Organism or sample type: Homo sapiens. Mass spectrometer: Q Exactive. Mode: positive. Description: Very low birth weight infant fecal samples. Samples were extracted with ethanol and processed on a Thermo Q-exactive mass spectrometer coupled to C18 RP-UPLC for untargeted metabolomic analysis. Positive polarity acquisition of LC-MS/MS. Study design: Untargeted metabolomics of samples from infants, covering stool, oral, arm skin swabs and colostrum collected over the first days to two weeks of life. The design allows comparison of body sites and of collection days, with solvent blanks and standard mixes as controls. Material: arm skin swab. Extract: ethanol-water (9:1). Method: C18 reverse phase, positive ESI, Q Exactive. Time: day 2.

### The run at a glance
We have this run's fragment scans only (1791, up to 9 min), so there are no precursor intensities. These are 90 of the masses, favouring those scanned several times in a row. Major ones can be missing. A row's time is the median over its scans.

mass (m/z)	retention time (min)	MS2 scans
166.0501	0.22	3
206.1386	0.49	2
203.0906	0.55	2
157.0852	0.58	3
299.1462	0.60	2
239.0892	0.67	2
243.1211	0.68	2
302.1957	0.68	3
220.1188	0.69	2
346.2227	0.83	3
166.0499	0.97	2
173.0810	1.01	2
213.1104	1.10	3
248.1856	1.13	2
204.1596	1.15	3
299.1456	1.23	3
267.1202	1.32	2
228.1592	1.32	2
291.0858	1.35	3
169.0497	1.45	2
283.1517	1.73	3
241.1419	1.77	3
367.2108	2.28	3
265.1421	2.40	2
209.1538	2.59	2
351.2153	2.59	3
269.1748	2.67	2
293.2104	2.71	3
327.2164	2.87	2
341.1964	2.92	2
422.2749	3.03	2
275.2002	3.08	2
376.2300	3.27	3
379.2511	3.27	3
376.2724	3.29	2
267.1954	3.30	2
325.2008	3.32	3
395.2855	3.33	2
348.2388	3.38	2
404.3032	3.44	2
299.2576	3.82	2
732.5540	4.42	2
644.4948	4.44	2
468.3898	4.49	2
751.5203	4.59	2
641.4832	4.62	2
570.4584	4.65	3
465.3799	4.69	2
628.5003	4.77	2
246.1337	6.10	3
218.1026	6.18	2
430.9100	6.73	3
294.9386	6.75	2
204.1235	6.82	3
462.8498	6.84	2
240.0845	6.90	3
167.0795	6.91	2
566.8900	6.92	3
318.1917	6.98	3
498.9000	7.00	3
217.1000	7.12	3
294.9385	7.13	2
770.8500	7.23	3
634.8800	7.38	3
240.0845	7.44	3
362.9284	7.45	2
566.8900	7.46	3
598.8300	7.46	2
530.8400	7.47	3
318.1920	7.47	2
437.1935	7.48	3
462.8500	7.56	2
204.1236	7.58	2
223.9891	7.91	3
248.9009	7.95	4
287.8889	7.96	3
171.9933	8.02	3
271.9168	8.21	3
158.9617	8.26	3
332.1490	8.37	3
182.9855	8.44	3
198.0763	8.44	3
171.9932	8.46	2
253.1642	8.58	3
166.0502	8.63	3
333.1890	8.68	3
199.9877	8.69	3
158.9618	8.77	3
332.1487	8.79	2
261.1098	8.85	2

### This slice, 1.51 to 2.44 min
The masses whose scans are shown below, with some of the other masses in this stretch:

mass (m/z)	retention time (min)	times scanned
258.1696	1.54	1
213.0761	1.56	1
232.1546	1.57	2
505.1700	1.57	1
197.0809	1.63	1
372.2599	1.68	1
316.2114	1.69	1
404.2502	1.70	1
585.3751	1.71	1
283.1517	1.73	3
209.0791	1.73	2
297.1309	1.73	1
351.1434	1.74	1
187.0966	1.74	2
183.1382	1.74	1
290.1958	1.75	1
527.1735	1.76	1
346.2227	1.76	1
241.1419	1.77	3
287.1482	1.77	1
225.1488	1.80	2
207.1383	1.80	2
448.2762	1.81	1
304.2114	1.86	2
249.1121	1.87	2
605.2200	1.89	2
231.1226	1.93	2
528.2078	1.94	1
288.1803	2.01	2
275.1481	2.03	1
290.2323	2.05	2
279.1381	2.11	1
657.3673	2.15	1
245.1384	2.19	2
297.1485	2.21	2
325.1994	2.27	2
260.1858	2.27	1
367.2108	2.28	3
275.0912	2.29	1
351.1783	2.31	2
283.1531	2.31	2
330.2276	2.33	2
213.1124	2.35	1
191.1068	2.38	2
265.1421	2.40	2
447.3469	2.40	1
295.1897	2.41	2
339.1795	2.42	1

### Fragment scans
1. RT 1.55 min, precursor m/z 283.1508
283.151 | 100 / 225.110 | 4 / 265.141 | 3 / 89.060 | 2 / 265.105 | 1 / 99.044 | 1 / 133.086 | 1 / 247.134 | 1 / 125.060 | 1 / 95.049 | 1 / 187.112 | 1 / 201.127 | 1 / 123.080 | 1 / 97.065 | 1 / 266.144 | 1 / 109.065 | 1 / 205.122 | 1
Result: C13H24NaO5+; most likely C13H24O5 as [M+Na]+. No structure assigned.
Peak formulas, by exact mass: 283.151 precursor; 265.141 C13H22NaO4+ loss of H2O; 225.110 C10H18NaO4+ loss of C3H6O; 205.122 C13H17O2+; 187.112 C13H15O+; 133.086 C6H13O3+ loss of C7H11NaO2; 125.060 C7H9O2+; 123.080 C8H11O+; 109.065 C7H9O+; 99.044 C5H7O2+ loss of C8H17NaO3; 97.065 C6H9O+ loss of C7H15NaO4; 95.049 C6H7O+; 89.060 C4H9O2+ loss of C9H15NaO3

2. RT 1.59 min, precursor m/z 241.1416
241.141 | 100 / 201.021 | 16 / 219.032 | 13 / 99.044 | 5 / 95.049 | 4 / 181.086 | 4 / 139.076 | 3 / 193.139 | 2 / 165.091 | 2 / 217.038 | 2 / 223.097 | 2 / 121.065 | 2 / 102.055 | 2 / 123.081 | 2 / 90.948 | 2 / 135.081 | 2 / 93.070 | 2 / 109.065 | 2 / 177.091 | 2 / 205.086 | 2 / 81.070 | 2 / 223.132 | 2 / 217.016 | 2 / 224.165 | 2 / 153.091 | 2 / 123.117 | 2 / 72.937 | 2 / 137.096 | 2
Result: Tentative composition C11H22NaO4+. Another ion of the same compound would help confirm this.

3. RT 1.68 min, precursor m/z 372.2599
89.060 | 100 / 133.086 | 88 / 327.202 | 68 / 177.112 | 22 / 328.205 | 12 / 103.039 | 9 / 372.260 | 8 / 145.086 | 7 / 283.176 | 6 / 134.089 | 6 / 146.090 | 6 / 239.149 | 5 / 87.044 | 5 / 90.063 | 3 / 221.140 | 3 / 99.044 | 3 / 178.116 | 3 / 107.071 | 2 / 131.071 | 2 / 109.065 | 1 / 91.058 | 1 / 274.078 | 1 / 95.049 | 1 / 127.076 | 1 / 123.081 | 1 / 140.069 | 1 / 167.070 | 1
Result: C16H38NO8+; most likely C16H34O8 as [M+NH4]+. No structure assigned. Likely class: Organooxygen compounds.
Peak formulas, by exact mass: 372.260 precursor; 327.202 C14H31O8+ loss of C2H7N; 283.176 C12H27O7+ loss of C4H11NO; 239.149 C10H23O6+ loss of C6H15NO2; 177.112 C8H17O4+; 145.086 C7H13O3+; 133.086 C6H13O3+; 103.039 C4H7O3+; 89.060 C4H9O2+; 87.044 C4H7O2+

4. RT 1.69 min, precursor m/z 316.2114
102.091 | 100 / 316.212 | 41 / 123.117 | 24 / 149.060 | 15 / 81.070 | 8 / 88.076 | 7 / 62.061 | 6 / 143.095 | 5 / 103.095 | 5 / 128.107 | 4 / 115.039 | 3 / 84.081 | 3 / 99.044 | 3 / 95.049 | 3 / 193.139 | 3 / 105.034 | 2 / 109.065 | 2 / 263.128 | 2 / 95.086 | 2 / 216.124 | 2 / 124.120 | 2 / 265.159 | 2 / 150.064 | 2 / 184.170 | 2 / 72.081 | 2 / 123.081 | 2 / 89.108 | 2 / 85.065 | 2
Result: C16H30NO5+; most likely C16H29NO5 as [M+H]+. No structure assigned.
Possible structures for C16H29NO5 [M+H]+ (probability): COC(=O)CCC(=O)OCCN1C(C)(C)CC(O)CC1(C)C: 0.11; CC1(C)CC(OC(=O)CCCC(=O)O)CC(C)(C)N1CCO (in silico): 0.03; COC(=O)CCC(=O)OC1CC(C)(C)N(CCO)C(C)(C)C1 (in silico): 0.03; none of these: 0.83
Peak formulas, by exact mass: 316.212 precursor; 149.060 C9H9O2+; 123.117 C9H15+ loss of C7H15NO5; 102.091 C5H12NO+; 88.076 C4H10NO+; 81.070 C6H9+; 62.061 C2H8NO+

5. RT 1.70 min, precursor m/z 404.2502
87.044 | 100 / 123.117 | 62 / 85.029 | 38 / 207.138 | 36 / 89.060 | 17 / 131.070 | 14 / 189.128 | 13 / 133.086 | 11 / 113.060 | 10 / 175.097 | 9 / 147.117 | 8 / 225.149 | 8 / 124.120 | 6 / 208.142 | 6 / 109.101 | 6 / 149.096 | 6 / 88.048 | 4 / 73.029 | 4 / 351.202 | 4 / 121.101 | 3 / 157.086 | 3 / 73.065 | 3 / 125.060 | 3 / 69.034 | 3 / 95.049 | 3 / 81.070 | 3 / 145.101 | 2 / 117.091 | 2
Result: Tentative composition C16H38NO10+. Another ion of the same compound would help confirm this.
Peak formulas, by exact mass: 225.149 C13H21O3+; 207.138 C13H19O2+; 189.128 C13H17O+; 175.097 C8H15O4+; 149.096 C10H13O+; 147.117 C11H15+; 133.086 C6H13O3+; 131.070 C6H11O3+; 123.117 C9H15+; 113.060 C6H9O2+; 109.101 C8H13+; 89.060 C4H9O2+; 87.044 C4H7O2+; 85.029 C4H5O2+; 73.029 C3H5O2+

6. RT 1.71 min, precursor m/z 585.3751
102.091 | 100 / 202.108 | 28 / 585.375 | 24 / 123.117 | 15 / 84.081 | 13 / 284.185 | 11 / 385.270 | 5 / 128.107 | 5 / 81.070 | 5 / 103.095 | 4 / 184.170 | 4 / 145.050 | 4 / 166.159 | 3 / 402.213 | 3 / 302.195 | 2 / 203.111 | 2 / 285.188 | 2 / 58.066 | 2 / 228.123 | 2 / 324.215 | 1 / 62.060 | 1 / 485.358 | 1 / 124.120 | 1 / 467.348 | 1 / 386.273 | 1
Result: Tentative composition C30H53N2O9+.
Possible structures for C30H52N2O9 [M+H]+ (probability): CC1(C)CC(OC(=O)CCC(=O)OC2CC(C)(C)N(CCOC(=O)CCC(=O)O)C(C)(C)C2)CC(C)(C)N1CCO (in silico): 0.10; none of these: 0.90
Peak formulas, by exact mass: 585.375 precursor; 385.270 C20H37N2O5+; 284.185 C15H26NO4+; 202.108 C9H16NO4+; 128.107 C7H14NO+; 123.117 C9H15+; 102.091 C5H12NO+; 84.081 C5H10N+; 81.070 C6H9+

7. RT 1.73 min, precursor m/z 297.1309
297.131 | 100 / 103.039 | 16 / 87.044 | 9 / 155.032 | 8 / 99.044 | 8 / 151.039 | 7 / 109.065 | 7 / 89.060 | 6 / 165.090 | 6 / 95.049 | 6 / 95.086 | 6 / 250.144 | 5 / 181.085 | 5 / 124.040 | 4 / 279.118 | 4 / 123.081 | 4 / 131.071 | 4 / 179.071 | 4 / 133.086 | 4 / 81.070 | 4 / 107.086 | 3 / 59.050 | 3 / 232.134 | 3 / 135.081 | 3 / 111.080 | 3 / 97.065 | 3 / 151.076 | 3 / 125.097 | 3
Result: Tentative composition C13H22NaO6+.
Peak formulas, by exact mass: 297.131 precursor; 179.071 C10H11O3+; 165.090 C8H14NaO2+ loss of C5H8O4; 155.032 C5H8NaO4+ loss of C8H14O2; 151.076 C9H11O2+; 151.039 C8H7O3+; 135.081 C9H11O+; 133.086 C6H13O3+ loss of C7H9NaO3; 131.071 C6H11O3+ loss of C7H11NaO3; 125.097 C8H13O+ loss of C5H9NaO5; 123.081 C8H11O+ loss of C5H11NaO5; 111.080 C7H11O+ loss of C6H11NaO5; 109.065 C7H9O+ loss of C6H13NaO5; 107.086 C8H11+ loss of C5H11NaO6; 103.039 C4H7O3+ loss of C9H15NaO3; 99.044 C5H7O2+ loss of C8H15NaO4; 97.065 C6H9O+; 95.086 C7H11+; 95.049 C6H7O+; 89.060 C4H9O2+; 87.044 C4H7O2+; 81.070 C6H9+; 59.050 C3H7O+

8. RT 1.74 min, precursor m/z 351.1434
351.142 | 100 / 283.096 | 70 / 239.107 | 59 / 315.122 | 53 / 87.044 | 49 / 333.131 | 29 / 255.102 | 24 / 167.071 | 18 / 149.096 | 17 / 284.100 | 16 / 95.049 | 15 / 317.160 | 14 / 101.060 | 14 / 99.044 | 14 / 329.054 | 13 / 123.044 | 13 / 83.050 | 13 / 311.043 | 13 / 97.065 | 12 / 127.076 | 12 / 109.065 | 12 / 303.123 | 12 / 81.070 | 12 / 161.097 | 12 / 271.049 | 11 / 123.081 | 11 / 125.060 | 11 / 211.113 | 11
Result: Losses from the precursor: 2 H2O to 315.122. Low-mass fragments fit 149.096 C10H13O+, 127.076 C7H11O2+, 125.060 C7H9O2+, 123.081 C8H11O+, 109.065 C7H9O+, 101.060 C5H9O2+, 99.044 C5H7O2+, 97.065 C6H9O+, 95.049 C6H7O+, 87.044 C4H7O2+, 83.050 C5H7O+, 81.070 C6H9+.

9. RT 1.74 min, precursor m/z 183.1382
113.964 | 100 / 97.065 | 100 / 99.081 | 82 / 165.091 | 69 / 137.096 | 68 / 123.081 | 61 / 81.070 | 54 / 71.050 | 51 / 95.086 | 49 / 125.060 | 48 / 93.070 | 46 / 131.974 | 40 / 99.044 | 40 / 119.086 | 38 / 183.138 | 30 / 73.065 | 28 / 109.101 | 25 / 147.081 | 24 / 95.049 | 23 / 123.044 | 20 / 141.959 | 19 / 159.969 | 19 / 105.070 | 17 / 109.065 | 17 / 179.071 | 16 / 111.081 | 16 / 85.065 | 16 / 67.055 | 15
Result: C11H19O2+; most likely C11H18O2 as [M+H]+. No structure assigned.
Peak formulas, by exact mass: 183.138 precursor; 137.096 C9H13O+ loss of C2H6O; 125.060 C7H9O2+ loss of C4H10; 123.081 C8H11O+ loss of C3H8O; 119.086 C9H11+; 111.081 C7H11O+ loss of C4H8O; 109.101 C8H13+ loss of C3H6O2; 109.065 C7H9O+ loss of C4H10O; 105.070 C8H9+; 99.081 C6H11O+ loss of C5H8O; 99.044 C5H7O2+ loss of C6H12; 97.065 C6H9O+ loss of C5H10O; 95.086 C7H11+ loss of C4H8O2; 95.049 C6H7O+ loss of C5H12O; 93.070 C7H9+ loss of C4H10O2; 85.065 C5H9O+ loss of C6H10O; 81.070 C6H9+ loss of C5H10O2; 73.065 C4H9O+ loss of C7H10O; 71.050 C4H7O+ loss of C7H12O; 67.055 C5H7+ loss of C6H12O2

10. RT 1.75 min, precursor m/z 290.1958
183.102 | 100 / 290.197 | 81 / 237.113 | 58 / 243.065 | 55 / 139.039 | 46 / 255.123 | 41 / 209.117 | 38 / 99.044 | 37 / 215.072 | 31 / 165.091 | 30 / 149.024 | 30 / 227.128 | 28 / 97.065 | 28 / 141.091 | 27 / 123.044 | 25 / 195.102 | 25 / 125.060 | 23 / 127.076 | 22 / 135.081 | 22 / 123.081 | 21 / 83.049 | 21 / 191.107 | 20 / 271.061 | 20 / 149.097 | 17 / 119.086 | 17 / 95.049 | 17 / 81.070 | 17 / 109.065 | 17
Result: Tentative composition C14H28NO5+. This scan alone may not settle the call.
Peak formulas, by exact mass: 290.197 precursor; 227.128 C12H19O4+; 209.117 C12H17O3+; 195.102 C11H15O3+; 191.107 C12H15O2+; 149.097 C10H13O+; 141.091 C8H13O2+ loss of C6H15NO3; 139.039 C7H7O3+; 135.081 C9H11O+; 127.076 C7H11O2+ loss of C7H17NO3; 125.060 C7H9O2+; 123.081 C8H11O+; 123.044 C7H7O2+; 119.086 C9H11+; 109.065 C7H9O+; 99.044 C5H7O2+ loss of C9H21NO3; 97.065 C6H9O+ loss of C8H19NO4; 95.049 C6H7O+; 83.049 C5H7O+; 81.070 C6H9+

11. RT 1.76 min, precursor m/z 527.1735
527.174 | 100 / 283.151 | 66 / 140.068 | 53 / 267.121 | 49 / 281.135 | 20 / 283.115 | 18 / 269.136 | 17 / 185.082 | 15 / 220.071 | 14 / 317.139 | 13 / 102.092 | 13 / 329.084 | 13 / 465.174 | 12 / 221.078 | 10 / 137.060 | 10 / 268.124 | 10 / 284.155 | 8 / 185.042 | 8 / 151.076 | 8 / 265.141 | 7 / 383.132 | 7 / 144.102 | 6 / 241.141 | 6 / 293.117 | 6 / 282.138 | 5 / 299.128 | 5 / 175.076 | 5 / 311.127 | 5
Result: Tentative composition C22H32NaO13+.
Peak formulas, by exact mass: 527.174 precursor; 465.174 C21H30NaO10+ loss of CH2O3; 383.132 C16H24NaO9+ loss of C6H8O4; 329.084 C12H18NaO9+ loss of C10H14O4; 317.139 C18H21O5+; 311.127 C17H20NaO4+; 293.117 C19H17O3+; 283.151 C13H24NaO5+; 283.115 C12H20NaO6+; 281.135 C13H22NaO5+; 269.136 C12H22NaO5+; 267.121 C12H20NaO5+; 265.141 C13H22NaO4+; 241.141 C11H22NaO4+; 221.078 C10H14NaO4+; 220.071 C10H13NaO4+•; 185.082 C9H13O4+; 185.042 C6H10NaO5+; 175.076 C11H11O2+; 151.076 C9H11O2+; 137.060 C8H9O2+

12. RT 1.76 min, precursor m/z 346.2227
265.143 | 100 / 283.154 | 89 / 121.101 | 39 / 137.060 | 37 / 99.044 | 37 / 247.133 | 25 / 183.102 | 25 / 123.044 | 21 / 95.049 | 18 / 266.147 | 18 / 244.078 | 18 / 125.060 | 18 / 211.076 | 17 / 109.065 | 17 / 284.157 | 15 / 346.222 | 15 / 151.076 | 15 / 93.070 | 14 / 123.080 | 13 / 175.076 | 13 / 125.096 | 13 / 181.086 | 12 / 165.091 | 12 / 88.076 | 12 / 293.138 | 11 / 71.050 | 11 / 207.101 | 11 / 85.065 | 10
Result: Tentative composition C17H32NO6+.
Peak formulas, by exact mass: 346.222 precursor; 283.154 C15H23O5+; 265.143 C15H21O4+; 247.133 C15H19O3+; 183.102 C10H15O3+ loss of C7H17NO3; 181.086 C10H13O3+; 175.076 C11H11O2+; 165.091 C10H13O2+; 151.076 C9H11O2+; 137.060 C8H9O2+; 125.096 C8H13O+; 125.060 C7H9O2+; 123.080 C8H11O+; 123.044 C7H7O2+; 121.101 C9H13+; 109.065 C7H9O+; 99.044 C5H7O2+; 95.049 C6H7O+; 93.070 C7H9+; 85.065 C5H9O+; 71.050 C4H7O+

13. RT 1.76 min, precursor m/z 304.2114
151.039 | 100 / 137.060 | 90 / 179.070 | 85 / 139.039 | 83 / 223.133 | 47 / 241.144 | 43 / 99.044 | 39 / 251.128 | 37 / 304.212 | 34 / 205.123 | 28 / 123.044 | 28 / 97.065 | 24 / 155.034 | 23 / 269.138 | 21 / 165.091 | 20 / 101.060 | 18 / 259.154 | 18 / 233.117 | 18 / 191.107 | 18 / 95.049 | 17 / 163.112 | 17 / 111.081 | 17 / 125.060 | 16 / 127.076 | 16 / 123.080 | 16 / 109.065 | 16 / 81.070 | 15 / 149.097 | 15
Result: Tentative composition C15H30NO5+. Another ion of the same compound would help confirm this.
Peak formulas, by exact mass: 304.212 precursor; 259.154 C13H23O5+ loss of C2H7N; 241.144 C13H21O4+; 223.133 C13H19O3+; 205.123 C13H17O2+; 191.107 C12H15O2+; 165.091 C10H13O2+; 163.112 C11H15O+; 155.034 C7H7O4+; 151.039 C8H7O3+; 149.097 C10H13O+; 139.039 C7H7O3+; 137.060 C8H9O2+; 127.076 C7H11O2+ loss of C8H19NO3; 125.060 C7H9O2+; 123.080 C8H11O+; 123.044 C7H7O2+; 111.081 C7H11O+ loss of C8H19NO4; 109.065 C7H9O+; 101.060 C5H9O2+; 99.044 C5H7O2+; 97.065 C6H9O+; 95.049 C6H7O+; 81.070 C6H9+

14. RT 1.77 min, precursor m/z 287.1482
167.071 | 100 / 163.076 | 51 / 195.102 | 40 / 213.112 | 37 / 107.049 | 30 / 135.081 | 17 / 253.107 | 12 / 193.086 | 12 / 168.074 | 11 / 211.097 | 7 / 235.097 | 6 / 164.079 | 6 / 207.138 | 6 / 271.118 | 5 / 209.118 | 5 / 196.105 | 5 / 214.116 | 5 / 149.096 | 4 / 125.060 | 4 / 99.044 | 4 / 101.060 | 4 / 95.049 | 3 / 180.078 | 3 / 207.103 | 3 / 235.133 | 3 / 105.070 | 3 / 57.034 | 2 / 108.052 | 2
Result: C14H23O6+; most likely C14H22O6 as [M+H]+. No structure assigned.
Possible structures for C14H22O6 [M+H]+ (probability): COc1cc(CCCO)cc(OC)c1OC(CO)CO: 0.14; none of these: 0.86
Peak formulas, by exact mass: 271.118 C13H19O6+ loss of CH4; 253.107 C13H17O5+; 235.097 C13H15O4+; 213.112 C11H17O4+ loss of C3H6O2; 211.097 C11H15O4+ loss of C3H8O2; 209.118 C12H17O3+ loss of C2H6O3; 207.138 C13H19O2+ loss of CH4O4; 195.102 C11H15O3+ loss of C3H8O3; 193.086 C11H13O3+; 167.071 C9H11O3+ loss of C5H12O3; 149.096 C10H13O+ loss of C4H10O5; 135.081 C9H11O+ loss of C5H12O5; 125.060 C7H9O2+ loss of C7H14O4; 107.049 C7H7O+ loss of C7H16O5

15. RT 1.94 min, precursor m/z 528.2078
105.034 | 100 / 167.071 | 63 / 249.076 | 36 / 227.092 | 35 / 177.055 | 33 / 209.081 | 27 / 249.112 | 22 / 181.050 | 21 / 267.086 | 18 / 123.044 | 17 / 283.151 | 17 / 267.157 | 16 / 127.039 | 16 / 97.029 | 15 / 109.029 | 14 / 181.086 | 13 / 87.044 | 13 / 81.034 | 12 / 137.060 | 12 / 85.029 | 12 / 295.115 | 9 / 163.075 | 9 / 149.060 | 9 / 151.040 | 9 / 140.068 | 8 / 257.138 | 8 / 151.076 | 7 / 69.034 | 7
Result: C24H34NO12+; most likely C24H30O12 as [M+NH4]+. No structure assigned.
Peak formulas, by exact mass: 267.086 C13H15O6+; 257.138 C13H21O5+; 249.112 C14H17O4+; 249.076 C13H13O5+; 227.092 C11H15O5+; 209.081 C11H13O4+; 181.086 C10H13O3+; 181.050 C9H9O4+; 177.055 C10H9O3+; 167.071 C9H11O3+; 163.075 C10H11O2+; 151.076 C9H11O2+; 151.040 C8H7O3+; 149.060 C9H9O2+; 137.060 C8H9O2+; 127.039 C6H7O3+; 123.044 C7H7O2+; 109.029 C6H5O2+; 105.034 C7H5O+; 97.029 C5H5O2+; 87.044 C4H7O2+; 85.029 C4H5O2+; 81.034 C5H5O+; 69.034 C4H5O+

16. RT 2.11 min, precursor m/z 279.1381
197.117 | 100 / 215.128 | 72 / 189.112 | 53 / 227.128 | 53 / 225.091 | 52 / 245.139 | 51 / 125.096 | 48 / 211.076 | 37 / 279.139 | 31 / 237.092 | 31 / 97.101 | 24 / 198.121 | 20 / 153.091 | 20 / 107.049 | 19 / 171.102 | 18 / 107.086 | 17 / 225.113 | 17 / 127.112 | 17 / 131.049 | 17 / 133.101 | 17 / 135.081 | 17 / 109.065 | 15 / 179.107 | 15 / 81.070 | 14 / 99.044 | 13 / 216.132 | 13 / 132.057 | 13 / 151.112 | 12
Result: Tentative composition C19H19O2+.

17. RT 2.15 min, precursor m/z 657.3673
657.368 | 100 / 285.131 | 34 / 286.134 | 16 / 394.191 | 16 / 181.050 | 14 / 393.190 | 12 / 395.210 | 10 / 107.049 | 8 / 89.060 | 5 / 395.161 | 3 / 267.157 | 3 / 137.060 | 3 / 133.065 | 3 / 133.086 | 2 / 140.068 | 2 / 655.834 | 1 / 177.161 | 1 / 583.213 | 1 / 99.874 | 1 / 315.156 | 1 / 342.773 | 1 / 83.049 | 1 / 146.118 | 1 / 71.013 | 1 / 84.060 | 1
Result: Likely HO-PEG14-OH, OCCOCCOCCOCCOCCOCCOCCOCCOCCOCCOCCOCCOCCOCCO (C28H58O15, [M+Na]+). This scan alone may not settle the call.
Possible structures for C28H58O15 [M+Na]+ (probability): HO-PEG14-OH, OCCOCCOCCOCCOCCOCCOCCOCCOCCOCCOCCOCCOCCOCCO: 0.72; none of these: 0.28
Peak formulas, by exact mass: 657.368 precursor; 181.050 C9H9O4+; 137.060 C8H9O2+; 133.086 C6H13O3+; 133.065 C9H9O+; 107.049 C7H7O+; 89.060 C4H9O2+

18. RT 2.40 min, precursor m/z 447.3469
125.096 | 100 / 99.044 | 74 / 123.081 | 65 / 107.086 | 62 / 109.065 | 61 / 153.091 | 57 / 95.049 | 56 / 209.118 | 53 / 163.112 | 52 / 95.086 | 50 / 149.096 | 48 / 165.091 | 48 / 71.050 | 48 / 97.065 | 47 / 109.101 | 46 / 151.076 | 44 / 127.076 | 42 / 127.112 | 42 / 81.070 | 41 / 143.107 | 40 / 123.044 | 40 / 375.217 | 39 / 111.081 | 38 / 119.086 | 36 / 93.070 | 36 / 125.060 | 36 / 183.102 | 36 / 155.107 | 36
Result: Formula only (level 4): ion C28H47O4+; adduct uncertain.
Peak formulas, by exact mass: 209.118 C12H17O3+; 183.102 C10H15O3+; 165.091 C10H13O2+; 163.112 C11H15O+; 155.107 C9H15O2+; 153.091 C9H13O2+; 151.076 C9H11O2+; 149.096 C10H13O+; 143.107 C8H15O2+; 127.112 C8H15O+; 127.076 C7H11O2+; 125.096 C8H13O+; 125.060 C7H9O2+; 123.081 C8H11O+; 123.044 C7H7O2+; 119.086 C9H11+; 111.081 C7H11O+; 109.101 C8H13+; 109.065 C7H9O+; 107.086 C8H11+; 99.044 C5H7O2+; 97.065 C6H9O+; 95.086 C7H11+; 95.049 C6H7O+; 93.070 C7H9+; 81.070 C6H9+; 71.050 C4H7O+

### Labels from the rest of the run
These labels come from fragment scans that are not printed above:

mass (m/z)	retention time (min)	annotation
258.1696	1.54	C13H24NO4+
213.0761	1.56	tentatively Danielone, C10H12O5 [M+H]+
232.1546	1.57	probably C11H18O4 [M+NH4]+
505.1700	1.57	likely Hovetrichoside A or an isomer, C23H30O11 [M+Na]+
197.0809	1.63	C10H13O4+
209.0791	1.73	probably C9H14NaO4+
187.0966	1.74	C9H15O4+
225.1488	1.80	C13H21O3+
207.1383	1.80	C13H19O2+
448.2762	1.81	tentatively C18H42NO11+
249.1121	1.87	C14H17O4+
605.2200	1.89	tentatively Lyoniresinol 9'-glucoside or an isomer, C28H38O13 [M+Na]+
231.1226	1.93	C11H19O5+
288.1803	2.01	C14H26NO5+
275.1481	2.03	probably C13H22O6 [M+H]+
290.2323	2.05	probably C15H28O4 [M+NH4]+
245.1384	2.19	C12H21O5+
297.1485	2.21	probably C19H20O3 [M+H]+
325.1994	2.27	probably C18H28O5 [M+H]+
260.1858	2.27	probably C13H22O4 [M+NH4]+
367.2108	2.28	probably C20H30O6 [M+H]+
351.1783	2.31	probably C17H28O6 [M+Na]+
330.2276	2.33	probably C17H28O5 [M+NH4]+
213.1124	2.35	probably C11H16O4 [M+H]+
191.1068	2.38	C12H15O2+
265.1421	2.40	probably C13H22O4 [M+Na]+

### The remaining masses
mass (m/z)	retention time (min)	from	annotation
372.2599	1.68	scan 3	probably C16H34O8 [M+NH4]+
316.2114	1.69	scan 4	probably C16H29NO5 [M+H]+
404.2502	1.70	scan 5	tentatively C16H38NO10+
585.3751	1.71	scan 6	tentatively C30H53N2O9+
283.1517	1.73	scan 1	probably C13H24O5 [M+Na]+
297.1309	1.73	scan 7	tentatively C13H22NaO6+
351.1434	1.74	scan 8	unknown
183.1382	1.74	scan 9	probably C11H18O2 [M+H]+
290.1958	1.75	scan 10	tentatively C14H28NO5+
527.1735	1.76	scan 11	tentatively C22H32NaO13+
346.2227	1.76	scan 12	tentatively C17H32NO6+
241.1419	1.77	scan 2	tentatively C11H22NaO4+
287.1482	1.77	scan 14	probably C14H22O6 [M+H]+
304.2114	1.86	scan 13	tentatively C15H30NO5+
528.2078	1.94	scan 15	probably C24H30O12 [M+NH4]+
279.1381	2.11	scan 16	tentatively C19H19O2+
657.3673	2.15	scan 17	likely HO-PEG14-OH, C28H58O15 [M+Na]+, usually a lab contaminant
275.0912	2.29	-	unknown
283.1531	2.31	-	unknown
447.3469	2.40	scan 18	C28H47O4+
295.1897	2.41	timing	probably [M+H-H2O]+ of the molecule that gives 330.2276 (C17H28O5)
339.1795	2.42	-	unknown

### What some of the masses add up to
- At 2.33 min, 2 masses probably come from one molecule, C17H28O5: 330.2276 [M+NH4]+ and 295.1897 [M+H-H2O]+.